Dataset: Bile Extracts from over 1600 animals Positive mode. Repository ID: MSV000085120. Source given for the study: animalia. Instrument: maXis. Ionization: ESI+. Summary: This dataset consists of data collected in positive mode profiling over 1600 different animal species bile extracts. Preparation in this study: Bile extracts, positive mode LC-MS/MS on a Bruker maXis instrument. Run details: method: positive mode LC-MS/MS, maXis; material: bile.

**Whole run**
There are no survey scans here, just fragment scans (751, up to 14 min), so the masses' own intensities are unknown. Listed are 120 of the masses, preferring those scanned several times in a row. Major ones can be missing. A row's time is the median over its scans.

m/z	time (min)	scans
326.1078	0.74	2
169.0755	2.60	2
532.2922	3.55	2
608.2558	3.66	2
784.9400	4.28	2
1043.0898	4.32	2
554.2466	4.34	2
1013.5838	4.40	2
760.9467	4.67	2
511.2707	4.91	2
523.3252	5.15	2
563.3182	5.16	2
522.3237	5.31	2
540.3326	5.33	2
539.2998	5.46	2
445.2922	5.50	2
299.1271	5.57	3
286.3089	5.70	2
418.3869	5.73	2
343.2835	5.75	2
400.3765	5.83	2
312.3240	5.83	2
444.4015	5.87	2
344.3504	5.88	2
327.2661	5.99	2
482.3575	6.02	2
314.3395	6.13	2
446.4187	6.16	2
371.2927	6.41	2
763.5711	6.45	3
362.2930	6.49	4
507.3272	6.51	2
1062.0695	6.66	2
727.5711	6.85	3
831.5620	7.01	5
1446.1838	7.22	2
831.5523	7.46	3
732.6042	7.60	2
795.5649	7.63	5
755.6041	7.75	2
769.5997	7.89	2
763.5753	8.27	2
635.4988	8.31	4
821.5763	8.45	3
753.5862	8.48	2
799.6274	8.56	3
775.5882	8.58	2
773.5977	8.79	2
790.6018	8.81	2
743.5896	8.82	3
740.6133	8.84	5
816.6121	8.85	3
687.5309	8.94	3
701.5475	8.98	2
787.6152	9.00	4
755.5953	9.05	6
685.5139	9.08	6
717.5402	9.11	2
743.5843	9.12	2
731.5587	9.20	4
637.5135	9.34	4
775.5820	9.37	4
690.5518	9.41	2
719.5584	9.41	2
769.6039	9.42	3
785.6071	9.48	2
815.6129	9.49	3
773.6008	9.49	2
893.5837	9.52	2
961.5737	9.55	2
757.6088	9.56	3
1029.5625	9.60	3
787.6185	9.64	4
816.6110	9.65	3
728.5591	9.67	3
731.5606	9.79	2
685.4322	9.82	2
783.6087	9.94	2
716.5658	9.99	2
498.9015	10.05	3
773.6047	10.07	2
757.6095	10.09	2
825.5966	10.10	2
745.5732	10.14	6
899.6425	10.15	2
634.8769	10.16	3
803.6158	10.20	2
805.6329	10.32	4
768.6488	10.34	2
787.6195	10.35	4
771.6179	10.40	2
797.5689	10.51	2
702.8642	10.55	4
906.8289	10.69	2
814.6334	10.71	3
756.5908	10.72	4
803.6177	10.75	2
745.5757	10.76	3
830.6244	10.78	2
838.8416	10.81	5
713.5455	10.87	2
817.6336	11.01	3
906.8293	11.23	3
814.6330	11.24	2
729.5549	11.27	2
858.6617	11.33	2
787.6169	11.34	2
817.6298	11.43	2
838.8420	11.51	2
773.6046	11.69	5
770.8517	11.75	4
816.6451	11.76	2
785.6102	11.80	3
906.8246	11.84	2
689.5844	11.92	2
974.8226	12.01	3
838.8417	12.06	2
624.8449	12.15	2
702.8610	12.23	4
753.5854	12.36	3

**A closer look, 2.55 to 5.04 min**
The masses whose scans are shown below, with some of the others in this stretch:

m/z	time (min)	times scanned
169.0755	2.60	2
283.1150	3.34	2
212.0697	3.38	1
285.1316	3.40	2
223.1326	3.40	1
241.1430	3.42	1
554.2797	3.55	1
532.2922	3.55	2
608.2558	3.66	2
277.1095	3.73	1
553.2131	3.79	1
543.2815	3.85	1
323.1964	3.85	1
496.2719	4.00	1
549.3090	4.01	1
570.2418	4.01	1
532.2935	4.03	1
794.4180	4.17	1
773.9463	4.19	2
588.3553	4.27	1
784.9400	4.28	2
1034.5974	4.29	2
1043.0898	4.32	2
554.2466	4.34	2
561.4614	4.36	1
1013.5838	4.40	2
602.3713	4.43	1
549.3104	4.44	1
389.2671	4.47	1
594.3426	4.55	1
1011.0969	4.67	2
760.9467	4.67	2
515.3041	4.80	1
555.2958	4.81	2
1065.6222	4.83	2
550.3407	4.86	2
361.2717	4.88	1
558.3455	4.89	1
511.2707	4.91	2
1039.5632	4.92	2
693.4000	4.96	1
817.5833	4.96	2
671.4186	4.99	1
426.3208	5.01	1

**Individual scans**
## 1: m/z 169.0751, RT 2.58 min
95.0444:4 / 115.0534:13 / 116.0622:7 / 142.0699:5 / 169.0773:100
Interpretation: Likely formula C11H8N2 ([M+H]+, ion C11H9N2+). Confidence 0.93.
Possible structures for C11H8N2 [M+H]+ (probability): 0.30 Norharman, c1ccc2c(c1)[nH]c1cnccc12 | 0.04 Carboline, c1ccc2c(c1)[nH]c1ncccc12 | 0.66 not listed
Assigned peaks: m/z 169.0773 C11H9N2+ (precursor) | m/z 115.0534 C9H7+ (C2H2N2 lost)

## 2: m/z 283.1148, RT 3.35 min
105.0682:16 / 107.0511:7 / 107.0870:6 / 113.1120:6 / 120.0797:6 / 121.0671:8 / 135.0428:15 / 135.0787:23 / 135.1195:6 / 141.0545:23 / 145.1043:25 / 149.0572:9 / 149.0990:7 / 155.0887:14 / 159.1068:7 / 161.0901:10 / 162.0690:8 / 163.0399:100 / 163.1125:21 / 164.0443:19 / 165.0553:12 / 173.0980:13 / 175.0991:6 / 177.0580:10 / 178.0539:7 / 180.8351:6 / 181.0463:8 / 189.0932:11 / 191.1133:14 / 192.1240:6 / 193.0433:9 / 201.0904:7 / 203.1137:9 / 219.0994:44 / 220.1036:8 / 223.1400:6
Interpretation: Losses from the precursor: CH2O2 + H2O to 219.0994. By mass alone: 161.0901 C6H13N2O3+, 107.0870 C8H11+.

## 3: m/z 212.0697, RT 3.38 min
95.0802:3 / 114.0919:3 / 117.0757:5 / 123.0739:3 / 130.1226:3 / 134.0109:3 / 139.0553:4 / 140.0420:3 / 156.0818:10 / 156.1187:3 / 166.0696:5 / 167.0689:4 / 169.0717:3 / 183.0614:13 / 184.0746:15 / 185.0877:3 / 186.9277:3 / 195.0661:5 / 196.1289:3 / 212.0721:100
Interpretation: Losses from the precursor: CO to 184.0746, H3PO4 to 114.0919.

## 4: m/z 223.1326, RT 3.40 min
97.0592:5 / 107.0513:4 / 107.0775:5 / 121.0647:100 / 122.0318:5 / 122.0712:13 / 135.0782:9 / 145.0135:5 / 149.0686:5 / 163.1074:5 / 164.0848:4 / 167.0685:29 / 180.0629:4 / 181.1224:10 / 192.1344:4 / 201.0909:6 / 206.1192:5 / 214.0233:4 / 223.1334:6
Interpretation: Tentative composition C13H19O3+. This ion alone may not settle the call. Confidence 0.78.
Assigned peaks: m/z 223.1334 C13H19O3+ (precursor) | m/z 181.1224 C11H17O2+ (C2H2O lost) | m/z 167.0685 C9H11O3+ (C4H8 lost) | m/z 121.0647 C8H9O+ (C5H10O2 lost)

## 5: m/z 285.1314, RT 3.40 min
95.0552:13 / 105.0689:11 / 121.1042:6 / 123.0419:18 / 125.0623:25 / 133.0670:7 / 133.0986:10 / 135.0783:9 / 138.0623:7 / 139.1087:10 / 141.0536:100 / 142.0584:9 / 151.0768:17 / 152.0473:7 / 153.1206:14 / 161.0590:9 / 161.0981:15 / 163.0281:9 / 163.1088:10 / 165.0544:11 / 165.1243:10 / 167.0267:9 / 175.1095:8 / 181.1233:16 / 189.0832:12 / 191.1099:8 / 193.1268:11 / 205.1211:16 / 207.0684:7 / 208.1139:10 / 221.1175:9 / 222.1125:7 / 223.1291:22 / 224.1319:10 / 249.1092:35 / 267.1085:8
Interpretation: Likely formula C14H20O6 ([M+H]+, ion C14H21O6+). A better scan would help confirm this. Confidence 0.78.
Assigned peaks: m/z 249.1092 C14H17O4+ (2 H2O lost) | m/z 221.1175 C13H17O3+ (CH2O2 + H2O lost) | m/z 205.1211 C13H17O2+ (CH4O4 lost) | m/z 181.1233 C11H17O2+ (C3H4O4 lost) | m/z 175.1095 C12H15O+ (C2H6O5 lost) | m/z 165.0544 C9H9O3+ (C5H12O3 lost) | m/z 151.0768 C9H11O2+ (C5H10O4 lost) | m/z 141.0536 C7H9O3+ (C7H12O3 lost) | m/z 105.0689 C8H9+ (C6H12O6 lost)

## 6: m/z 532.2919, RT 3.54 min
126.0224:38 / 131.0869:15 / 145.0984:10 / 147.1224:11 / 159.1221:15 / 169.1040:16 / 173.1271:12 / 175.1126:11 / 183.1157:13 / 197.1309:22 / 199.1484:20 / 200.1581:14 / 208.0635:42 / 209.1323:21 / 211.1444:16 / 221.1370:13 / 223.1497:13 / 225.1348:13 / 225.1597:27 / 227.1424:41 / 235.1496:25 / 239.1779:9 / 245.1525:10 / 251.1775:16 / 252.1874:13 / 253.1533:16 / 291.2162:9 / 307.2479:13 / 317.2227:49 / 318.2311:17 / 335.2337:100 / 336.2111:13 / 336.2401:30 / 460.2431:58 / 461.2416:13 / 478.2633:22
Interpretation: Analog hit: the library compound | CC(CCC(=O)NCCS(=O)(=O)O)C1CCC2C3C(O)CC4CC(=O)CCC4(C)C3CC(O)C12C | [M+H]+ | delta +18.0106 | +H2O. 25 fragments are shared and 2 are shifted. That gives C26H46NO8S+. The formula is firmer than the structure.
Assigned peaks: m/z 478.2633 C26H40NO5S+ (3 H2O lost) | m/z 336.2401 C16H34NO6+ (C10H12O2S lost) | m/z 335.2337 C24H31O+ | m/z 317.2227 C24H29+ | m/z 245.1525 C16H21O2+ | m/z 227.1424 C16H19O+ | m/z 209.1323 C16H17+ | m/z 208.0635 C7H14NO4S+ | m/z 199.1484 C15H19+ | m/z 197.1309 C15H17+ | m/z 183.1157 C14H15+ | m/z 175.1126 C12H15O+ | m/z 169.1040 C10H17S+ | m/z 126.0224 C2H8NO3S+

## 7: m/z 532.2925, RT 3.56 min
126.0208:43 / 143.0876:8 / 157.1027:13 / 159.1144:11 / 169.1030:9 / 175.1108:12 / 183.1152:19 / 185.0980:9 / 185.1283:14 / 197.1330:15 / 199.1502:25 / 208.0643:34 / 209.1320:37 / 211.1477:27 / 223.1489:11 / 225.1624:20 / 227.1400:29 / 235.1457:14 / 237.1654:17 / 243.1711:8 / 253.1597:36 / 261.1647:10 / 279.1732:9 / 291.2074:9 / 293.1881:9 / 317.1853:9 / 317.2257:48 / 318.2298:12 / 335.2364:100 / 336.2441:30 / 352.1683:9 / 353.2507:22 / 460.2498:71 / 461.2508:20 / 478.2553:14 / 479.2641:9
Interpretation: Likely formula C26H45NO8S ([M+H]+, ion C26H46NO8S+). Confidence 0.97. Likely class: Steroids and steroid derivatives.
Possible structures for C26H45NO8S [M+H]+ (probability): 0.04 CC(CCC(=O)NCCS(=O)(=O)O)C1CCC2(O)C3C(O)CC4CC(O)CC(O)C4(C)C3CCC12C | 0.03 CC(CCC(=O)NCCS(=O)(=O)O)C1CCC2C3C(O)C(O)C4CC(O)CCC4(C)C3CC(O)C12C (in silico) | 0.03 CC(CCC(=O)NCCS(=O)(=O)O)C1CCC2C3C(O)CC4CC(O)CC(O)C4(C)C3CC(O)C12C (in silico) | 0.90 not listed
Assigned peaks: m/z 479.2641 C23H43O8S+ (C3H3N lost) | m/z 460.2498 C26H38NO4S+ | m/z 291.2074 C22H27+ | m/z 279.1732 C20H23O+ | m/z 243.1711 C17H23O+ | m/z 235.1457 C18H19+ | m/z 225.1624 C17H21+ | m/z 211.1477 C16H19+ | m/z 209.1320 C16H17+ | m/z 208.0643 C7H14NO4S+ | m/z 199.1502 C12H23S+ | m/z 197.1330 C15H17+ | m/z 183.1152 C14H15+ | m/z 175.1108 C12H15O+ | m/z 169.1030 C10H17S+ | m/z 143.0876 C8H15S+ | m/z 126.0208 C2H8NO3S+

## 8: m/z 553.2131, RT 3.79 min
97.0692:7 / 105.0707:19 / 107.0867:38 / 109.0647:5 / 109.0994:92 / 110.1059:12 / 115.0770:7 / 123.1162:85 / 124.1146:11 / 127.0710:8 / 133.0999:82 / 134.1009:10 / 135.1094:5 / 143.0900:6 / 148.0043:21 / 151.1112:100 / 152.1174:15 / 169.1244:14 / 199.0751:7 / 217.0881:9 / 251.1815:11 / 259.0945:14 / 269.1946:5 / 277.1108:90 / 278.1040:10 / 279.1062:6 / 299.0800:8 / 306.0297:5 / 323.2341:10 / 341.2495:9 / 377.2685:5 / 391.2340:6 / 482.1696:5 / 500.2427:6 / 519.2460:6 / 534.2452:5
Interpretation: The ion at 277.1108 would be the monomer if this is a proton-bound dimer. By mass alone: 115.0770 C6H11O2+, 107.0867 C8H11+. Tentative formulas, best first: C28H33N4O6S+ 0.13; C27H34N2NaO9+ 0.13.

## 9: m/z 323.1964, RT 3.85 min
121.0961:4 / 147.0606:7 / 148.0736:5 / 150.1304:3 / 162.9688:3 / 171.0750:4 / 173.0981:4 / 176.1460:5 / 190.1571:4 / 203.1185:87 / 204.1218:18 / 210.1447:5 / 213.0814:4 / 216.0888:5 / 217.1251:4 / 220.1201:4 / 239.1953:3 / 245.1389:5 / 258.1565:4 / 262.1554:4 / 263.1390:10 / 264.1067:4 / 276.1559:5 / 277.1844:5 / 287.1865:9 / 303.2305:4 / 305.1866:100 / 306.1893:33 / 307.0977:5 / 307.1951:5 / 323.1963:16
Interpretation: Tentative composition C17H27N2O4+. Confidence 0.50.
Assigned peaks: m/z 323.1963 C17H27N2O4+ (precursor) | m/z 305.1866 C17H25N2O3+ (H2O lost) | m/z 276.1559 C16H22NO3+ (CH5NO lost) | m/z 263.1390 C14H19N2O3+ (C3H8O lost) | m/z 203.1185 C12H15N2O+ (C5H12O3 lost) | m/z 148.0736 C9H10NO+ (C8H17NO3 lost) | m/z 121.0961 C4H13N2O2+

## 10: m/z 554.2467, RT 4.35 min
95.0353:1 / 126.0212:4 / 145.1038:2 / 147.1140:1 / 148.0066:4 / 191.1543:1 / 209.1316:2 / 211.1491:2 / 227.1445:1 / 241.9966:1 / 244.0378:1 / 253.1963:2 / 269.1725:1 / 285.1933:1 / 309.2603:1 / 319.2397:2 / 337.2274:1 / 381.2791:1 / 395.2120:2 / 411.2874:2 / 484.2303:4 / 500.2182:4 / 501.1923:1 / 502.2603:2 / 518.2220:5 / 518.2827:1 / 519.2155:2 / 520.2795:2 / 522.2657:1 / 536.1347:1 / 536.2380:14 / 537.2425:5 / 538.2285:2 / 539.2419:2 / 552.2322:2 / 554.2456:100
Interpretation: Tentative composition C29H36N3O8+. A better scan would help confirm this. Confidence 0.71.
Assigned peaks: m/z 554.2456 C29H36N3O8+ (precursor) | m/z 536.2380 C29H34N3O7+ (H2O lost) | m/z 519.2155 C29H31N2O7+ (H2O + NH3 lost) | m/z 518.2220 C29H32N3O6+ (2 H2O lost) | m/z 500.2182 C29H30N3O5+ (3 H2O lost) | m/z 484.2303 C27H34NO7+ (C2H2N2O lost) | m/z 395.2120 C27H27N2O+ | m/z 337.2274 C22H29N2O+ | m/z 309.2603 C23H33+ | m/z 253.1963 C19H25+ | m/z 227.1445 C16H19O+ | m/z 211.1491 C16H19+ | m/z 209.1316 C16H17+ | m/z 191.1543 C12H19N2+ | m/z 147.1140 C6H15N2O2+ | m/z 95.0353 C2H7O4+

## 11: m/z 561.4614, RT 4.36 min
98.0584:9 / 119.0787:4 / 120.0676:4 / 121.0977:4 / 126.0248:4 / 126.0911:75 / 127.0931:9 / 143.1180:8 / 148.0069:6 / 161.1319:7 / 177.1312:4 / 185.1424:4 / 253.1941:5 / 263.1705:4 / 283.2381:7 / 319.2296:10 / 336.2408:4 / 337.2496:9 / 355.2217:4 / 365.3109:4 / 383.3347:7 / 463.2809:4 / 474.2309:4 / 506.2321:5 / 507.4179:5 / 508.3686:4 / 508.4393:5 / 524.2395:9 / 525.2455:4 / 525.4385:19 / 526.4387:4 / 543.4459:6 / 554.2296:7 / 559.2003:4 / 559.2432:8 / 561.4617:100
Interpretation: Tentative composition C34H61N2O4+. Confidence 0.80.
Assigned peaks: m/z 561.4617 C34H61N2O4+ (precursor) | m/z 543.4459 C34H59N2O3+ (H2O lost) | m/z 525.4385 C34H57N2O2+ (2 H2O lost) | m/z 508.4393 C31H58NO4+ (C3H3N lost) | m/z 507.4179 C30H55N2O4+ (C4H6 lost) | m/z 383.3347 C27H43O+ (C7H18N2O3 lost) | m/z 337.2496 C19H33N2O3+ | m/z 319.2296 C20H31O3+ | m/z 283.2381 C16H31N2O2+ | m/z 253.1941 C19H25+ | m/z 161.1319 C12H17+ | m/z 143.1180 C7H15N2O+ | m/z 126.0911 C7H12NO+ | m/z 121.0977 C4H13N2O2+ | m/z 98.0584 C5H8NO+

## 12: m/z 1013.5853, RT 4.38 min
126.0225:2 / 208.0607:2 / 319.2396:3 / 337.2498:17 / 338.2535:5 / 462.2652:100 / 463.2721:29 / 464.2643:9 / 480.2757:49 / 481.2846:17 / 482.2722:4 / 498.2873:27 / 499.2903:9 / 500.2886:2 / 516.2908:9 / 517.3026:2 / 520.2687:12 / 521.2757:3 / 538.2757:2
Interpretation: Tentative composition C52H89N2O13S2+. This ion alone may not settle the call. Confidence 0.78.

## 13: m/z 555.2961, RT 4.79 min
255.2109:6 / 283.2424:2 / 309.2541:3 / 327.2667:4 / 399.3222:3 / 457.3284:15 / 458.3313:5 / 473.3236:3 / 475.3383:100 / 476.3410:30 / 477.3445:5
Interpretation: Likely formula C27H48O8S ([M+Na]+, ion C27H48NaO8S+). Confidence 0.99. Likely class: Steroids and steroid derivatives.
Assigned peaks: m/z 475.3383 C27H48NaO5+ (SO3 lost) | m/z 457.3284 C27H46NaO4+ (H2O4S lost) | m/z 327.2667 C21H36NaO+

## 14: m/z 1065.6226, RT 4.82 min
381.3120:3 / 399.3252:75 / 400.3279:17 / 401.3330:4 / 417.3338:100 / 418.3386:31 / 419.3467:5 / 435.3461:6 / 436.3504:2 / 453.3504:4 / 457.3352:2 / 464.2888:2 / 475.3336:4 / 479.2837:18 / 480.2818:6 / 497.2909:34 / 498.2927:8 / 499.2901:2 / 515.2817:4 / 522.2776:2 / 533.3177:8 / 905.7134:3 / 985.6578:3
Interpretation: The ion is C54H97O16S2+. Confidence 1.00. Likely class: Steroids and steroid derivatives.
Possible structures for C27H48O8S [2M+H]+ (probability): 0.24 5b-Cyprinol sulfate, CC(CCCC(CO)COS(=O)(=O)O)C1CCC2C3C(O)CC4CC(O)CCC4(C)C3CC(O)C12C | 0.07 CC(CCCC(CO)COS(=O)(=O)O)C1CCC2C3C(O)CC4CC(O)CCC4(C)C3C(O)CC12C | 0.03 CC(CCCC(C)(O)COS(=O)(=O)O)C1CCC2C3C(O)CC4CC(O)CCC4(C)C3CC(O)C12C | 0.66 not listed
Assigned peaks: m/z 419.3467 C27H47O3+ | m/z 417.3338 C27H45O3+

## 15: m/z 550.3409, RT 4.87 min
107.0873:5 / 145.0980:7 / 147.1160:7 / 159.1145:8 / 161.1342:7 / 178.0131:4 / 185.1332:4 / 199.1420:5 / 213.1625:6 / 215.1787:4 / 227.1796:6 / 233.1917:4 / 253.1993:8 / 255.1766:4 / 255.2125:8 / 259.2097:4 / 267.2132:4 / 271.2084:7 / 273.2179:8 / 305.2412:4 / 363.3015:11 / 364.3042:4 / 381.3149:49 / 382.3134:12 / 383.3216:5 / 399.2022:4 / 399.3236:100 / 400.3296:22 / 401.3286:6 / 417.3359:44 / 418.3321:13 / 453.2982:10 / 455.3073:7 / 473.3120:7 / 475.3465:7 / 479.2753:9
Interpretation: Appears at about the same time as scan 13, and together they fit one molecule, C27H48O8S, as [M+Na]+ there and [M+NH4]+ here. So this ion is probably C27H52NO8S+.
Assigned peaks: m/z 475.3465 C26H51O5S+ (CHNO3 lost) | m/z 473.3120 C25H45O8+ (C2H7NS lost) | m/z 455.3073 C22H47O7S+ (C5H5NO lost) | m/z 453.2982 C26H45O4S+ | m/z 417.3359 C24H49O3S+ (C3H3NO5 lost) | m/z 381.3149 C24H45OS+ (C3H7NO7 lost) | m/z 273.2179 C19H29O+ | m/z 259.2097 C15H31OS+ | m/z 253.1993 C16H29S+ | m/z 227.1796 C17H23+ | m/z 213.1625 C16H21+ | m/z 161.1342 C9H21S+ | m/z 147.1160 C11H15+

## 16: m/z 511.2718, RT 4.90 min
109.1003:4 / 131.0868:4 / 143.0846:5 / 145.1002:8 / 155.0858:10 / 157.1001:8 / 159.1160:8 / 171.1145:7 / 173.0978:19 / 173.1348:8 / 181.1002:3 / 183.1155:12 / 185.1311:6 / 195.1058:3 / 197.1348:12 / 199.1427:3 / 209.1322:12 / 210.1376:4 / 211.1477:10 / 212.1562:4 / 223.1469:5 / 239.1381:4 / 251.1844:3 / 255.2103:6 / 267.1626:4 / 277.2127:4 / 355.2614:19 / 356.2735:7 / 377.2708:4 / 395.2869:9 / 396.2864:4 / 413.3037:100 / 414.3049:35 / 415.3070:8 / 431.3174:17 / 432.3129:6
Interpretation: The ion is C27H43O7S+. A better scan would help confirm this. Confidence 0.91.
Assigned peaks: m/z 431.3174 C27H43O4+ (SO3 lost) | m/z 413.3037 C27H41O3+ (H2O4S lost) | m/z 355.2614 C24H35O2+ (C3H8O5S lost) | m/z 255.2103 C19H27+ | m/z 223.1469 C17H19+ | m/z 211.1477 C16H19+ | m/z 209.1322 C16H17+ | m/z 197.1348 C12H21S+ | m/z 185.1311 C14H17+ | m/z 183.1155 C14H15+ | m/z 173.1348 C10H21S+ | m/z 159.1160 C12H15+ | m/z 157.1001 C12H13+ | m/z 155.0858 C12H11+ | m/z 145.1002 C11H13+ | m/z 143.0846 C11H11+

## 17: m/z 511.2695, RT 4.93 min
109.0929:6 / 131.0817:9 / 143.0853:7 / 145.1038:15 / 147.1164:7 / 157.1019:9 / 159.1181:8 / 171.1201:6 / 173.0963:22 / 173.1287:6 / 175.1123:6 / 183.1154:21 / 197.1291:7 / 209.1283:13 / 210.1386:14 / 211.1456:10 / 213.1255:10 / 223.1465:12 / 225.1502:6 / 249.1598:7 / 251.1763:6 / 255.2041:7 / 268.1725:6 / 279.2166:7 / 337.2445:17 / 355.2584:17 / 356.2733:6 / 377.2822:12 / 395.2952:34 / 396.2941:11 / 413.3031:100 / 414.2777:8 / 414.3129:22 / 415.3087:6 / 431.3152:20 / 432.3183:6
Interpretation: Tentative composition C27H43O7S+. A better scan would help confirm this. Confidence 0.87.
Assigned peaks: m/z 431.3152 C27H43O4+ (SO3 lost) | m/z 413.3031 C27H41O3+ (H2O4S lost) | m/z 395.2952 C24H43O2S+ (C3O5 lost) | m/z 251.1763 C19H23+ | m/z 225.1502 C13H21O3+ | m/z 223.1465 C17H19+ | m/z 213.1255 C15H17O+ | m/z 211.1456 C16H19+ | m/z 183.1154 C14H15+ | m/z 175.1123 C12H15O+ | m/z 173.0963 C12H13O+ | m/z 171.1201 C10H19S+ | m/z 157.1019 C12H13+ | m/z 147.1164 C11H15+ | m/z 145.1038 C8H17S+ | m/z 143.0853 C11H11+

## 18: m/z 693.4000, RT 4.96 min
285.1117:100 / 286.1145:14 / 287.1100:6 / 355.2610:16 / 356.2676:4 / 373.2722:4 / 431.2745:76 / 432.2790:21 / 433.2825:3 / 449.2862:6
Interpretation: Unknown.

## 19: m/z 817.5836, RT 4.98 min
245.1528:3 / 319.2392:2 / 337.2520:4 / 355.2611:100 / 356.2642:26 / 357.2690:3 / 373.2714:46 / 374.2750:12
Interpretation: The ion is C48H81O10+. Confidence 1.00. Likely class: Steroids and steroid derivatives.
Assigned peaks: m/z 373.2714 C24H37O3+ | m/z 355.2611 C24H35O2+

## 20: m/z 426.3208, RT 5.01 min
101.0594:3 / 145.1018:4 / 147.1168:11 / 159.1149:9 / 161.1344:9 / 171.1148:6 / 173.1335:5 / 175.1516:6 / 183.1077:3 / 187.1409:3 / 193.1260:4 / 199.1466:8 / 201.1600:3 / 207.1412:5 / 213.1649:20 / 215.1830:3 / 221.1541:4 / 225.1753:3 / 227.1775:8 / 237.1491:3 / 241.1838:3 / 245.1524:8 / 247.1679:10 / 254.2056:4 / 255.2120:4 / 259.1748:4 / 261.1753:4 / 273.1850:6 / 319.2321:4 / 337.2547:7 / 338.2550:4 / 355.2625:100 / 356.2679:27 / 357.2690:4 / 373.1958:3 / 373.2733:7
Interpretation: cholic acid, CC(CCC(=O)O)C1CCC2C3C(O)CC4CC(O)CCC4(C)C3CC(O)C12C or a close isomer (C24H40O5, [M+NH4]+). Confidence 0.94. Likely class: Steroids and steroid derivatives.
Possible structures for C24H40O5 [M+NH4]+ (probability): 0.43 cholic acid, CC(CCC(=O)O)C1CCC2C3C(O)CC4CC(O)CCC4(C)C3CC(O)C12C | 0.10 Muricholic acid, CC(CCC(=O)O)C1CCC2C3C(O)C(O)C4CC(O)CCC4(C)C3CCC12C | 0.07 CC(CCC(=O)O)C1C(O)CC2C3C(O)CC4CCCCC4(C)C3CC(O)C21C | 0.05 CC(CCC(=O)O)C1CC(O)C2C3CCC4CC(O)CCC4(C)C3C(O)CC12C | 0.04 1,3,12-Trihydroxycholan-24-oic acid, CC(CCC(=O)O)C1CCC2C3CCC4CC(O)CC(O)C4(C)C3CC(O)C12C | 0.31 not listed
Assigned peaks: m/z 373.2733 C24H37O3+ (2 H2O + NH3 lost) | m/z 355.2625 C24H35O2+ | m/z 337.2547 C24H33O+ | m/z 227.1775 C17H23+ | m/z 221.1541 C14H21O2+ | m/z 213.1649 C16H21+ | m/z 199.1466 C15H19+ | m/z 173.1335 C13H17+ | m/z 171.1148 C13H15+ | m/z 159.1149 C12H15+ | m/z 147.1168 C11H15+

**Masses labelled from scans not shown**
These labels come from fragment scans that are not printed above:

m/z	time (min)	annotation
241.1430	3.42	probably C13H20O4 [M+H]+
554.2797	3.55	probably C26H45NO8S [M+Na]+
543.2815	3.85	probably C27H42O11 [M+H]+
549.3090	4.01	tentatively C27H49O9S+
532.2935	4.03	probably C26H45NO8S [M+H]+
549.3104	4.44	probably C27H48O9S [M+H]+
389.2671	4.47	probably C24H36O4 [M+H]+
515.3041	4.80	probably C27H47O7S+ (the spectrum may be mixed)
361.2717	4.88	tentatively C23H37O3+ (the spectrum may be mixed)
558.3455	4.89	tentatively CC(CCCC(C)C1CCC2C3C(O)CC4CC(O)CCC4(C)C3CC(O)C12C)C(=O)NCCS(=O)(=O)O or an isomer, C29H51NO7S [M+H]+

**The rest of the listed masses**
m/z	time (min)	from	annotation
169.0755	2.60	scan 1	probably C11H8N2 [M+H]+
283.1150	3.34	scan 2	not assigned
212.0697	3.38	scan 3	not assigned
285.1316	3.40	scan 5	probably C14H20O6 [M+H]+
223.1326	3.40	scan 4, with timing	probably [M+H-H2O]+ of the molecule that gives 241.1430 (C13H20O4)
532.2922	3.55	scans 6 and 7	probably C26H45NO8S [M+H]+
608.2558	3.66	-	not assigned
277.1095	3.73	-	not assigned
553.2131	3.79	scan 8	not assigned
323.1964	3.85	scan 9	tentatively C17H27N2O4+
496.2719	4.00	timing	probably [M+H-2H2O]+ of the molecule that gives 532.2935 (C26H45NO8S)
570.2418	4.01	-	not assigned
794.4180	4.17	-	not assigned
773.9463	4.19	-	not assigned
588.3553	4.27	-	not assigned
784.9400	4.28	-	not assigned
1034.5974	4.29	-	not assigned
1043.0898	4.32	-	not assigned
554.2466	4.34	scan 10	tentatively C29H36N3O8+
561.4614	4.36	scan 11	tentatively C34H61N2O4+
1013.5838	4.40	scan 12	tentatively C52H89N2O13S2+
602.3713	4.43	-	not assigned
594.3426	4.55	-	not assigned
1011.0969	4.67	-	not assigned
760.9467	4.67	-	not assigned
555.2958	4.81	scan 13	probably C27H48O8S [M+Na]+
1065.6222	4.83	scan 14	C54H97O16S2+
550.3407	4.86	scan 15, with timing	probably [M+NH4]+ of the molecule that gives 555.2958 (C27H48O8S)
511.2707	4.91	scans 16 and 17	probably C27H43O7S+
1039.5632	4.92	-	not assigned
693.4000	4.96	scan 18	not assigned
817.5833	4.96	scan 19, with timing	probably [2M+H]+ of the molecule that gives 426.3208 (cholic acid or an isomer)
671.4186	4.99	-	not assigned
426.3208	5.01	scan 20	cholic acid or an isomer, C24H40O5 [M+NH4]+

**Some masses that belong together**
- At 3.42 min, 2 masses probably come from one molecule, C13H20O4: 241.1430 [M+H]+ and 223.1326 [M+H-H2O]+.
- At 4.03 min, 2 masses probably come from one molecule, C26H45NO8S: 532.2935 [M+H]+ and 496.2719 [M+H-2H2O]+.
- At 4.81 min, 2 masses probably come from one molecule, C27H48O8S: 555.2958 [M+Na]+ and 550.3407 [M+NH4]+.
- At 5.01 min, 2 masses probably come from one molecule, cholic acid or an isomer (C24H40O5): 426.3208 [M+NH4]+ and 817.5833 [2M+H]+.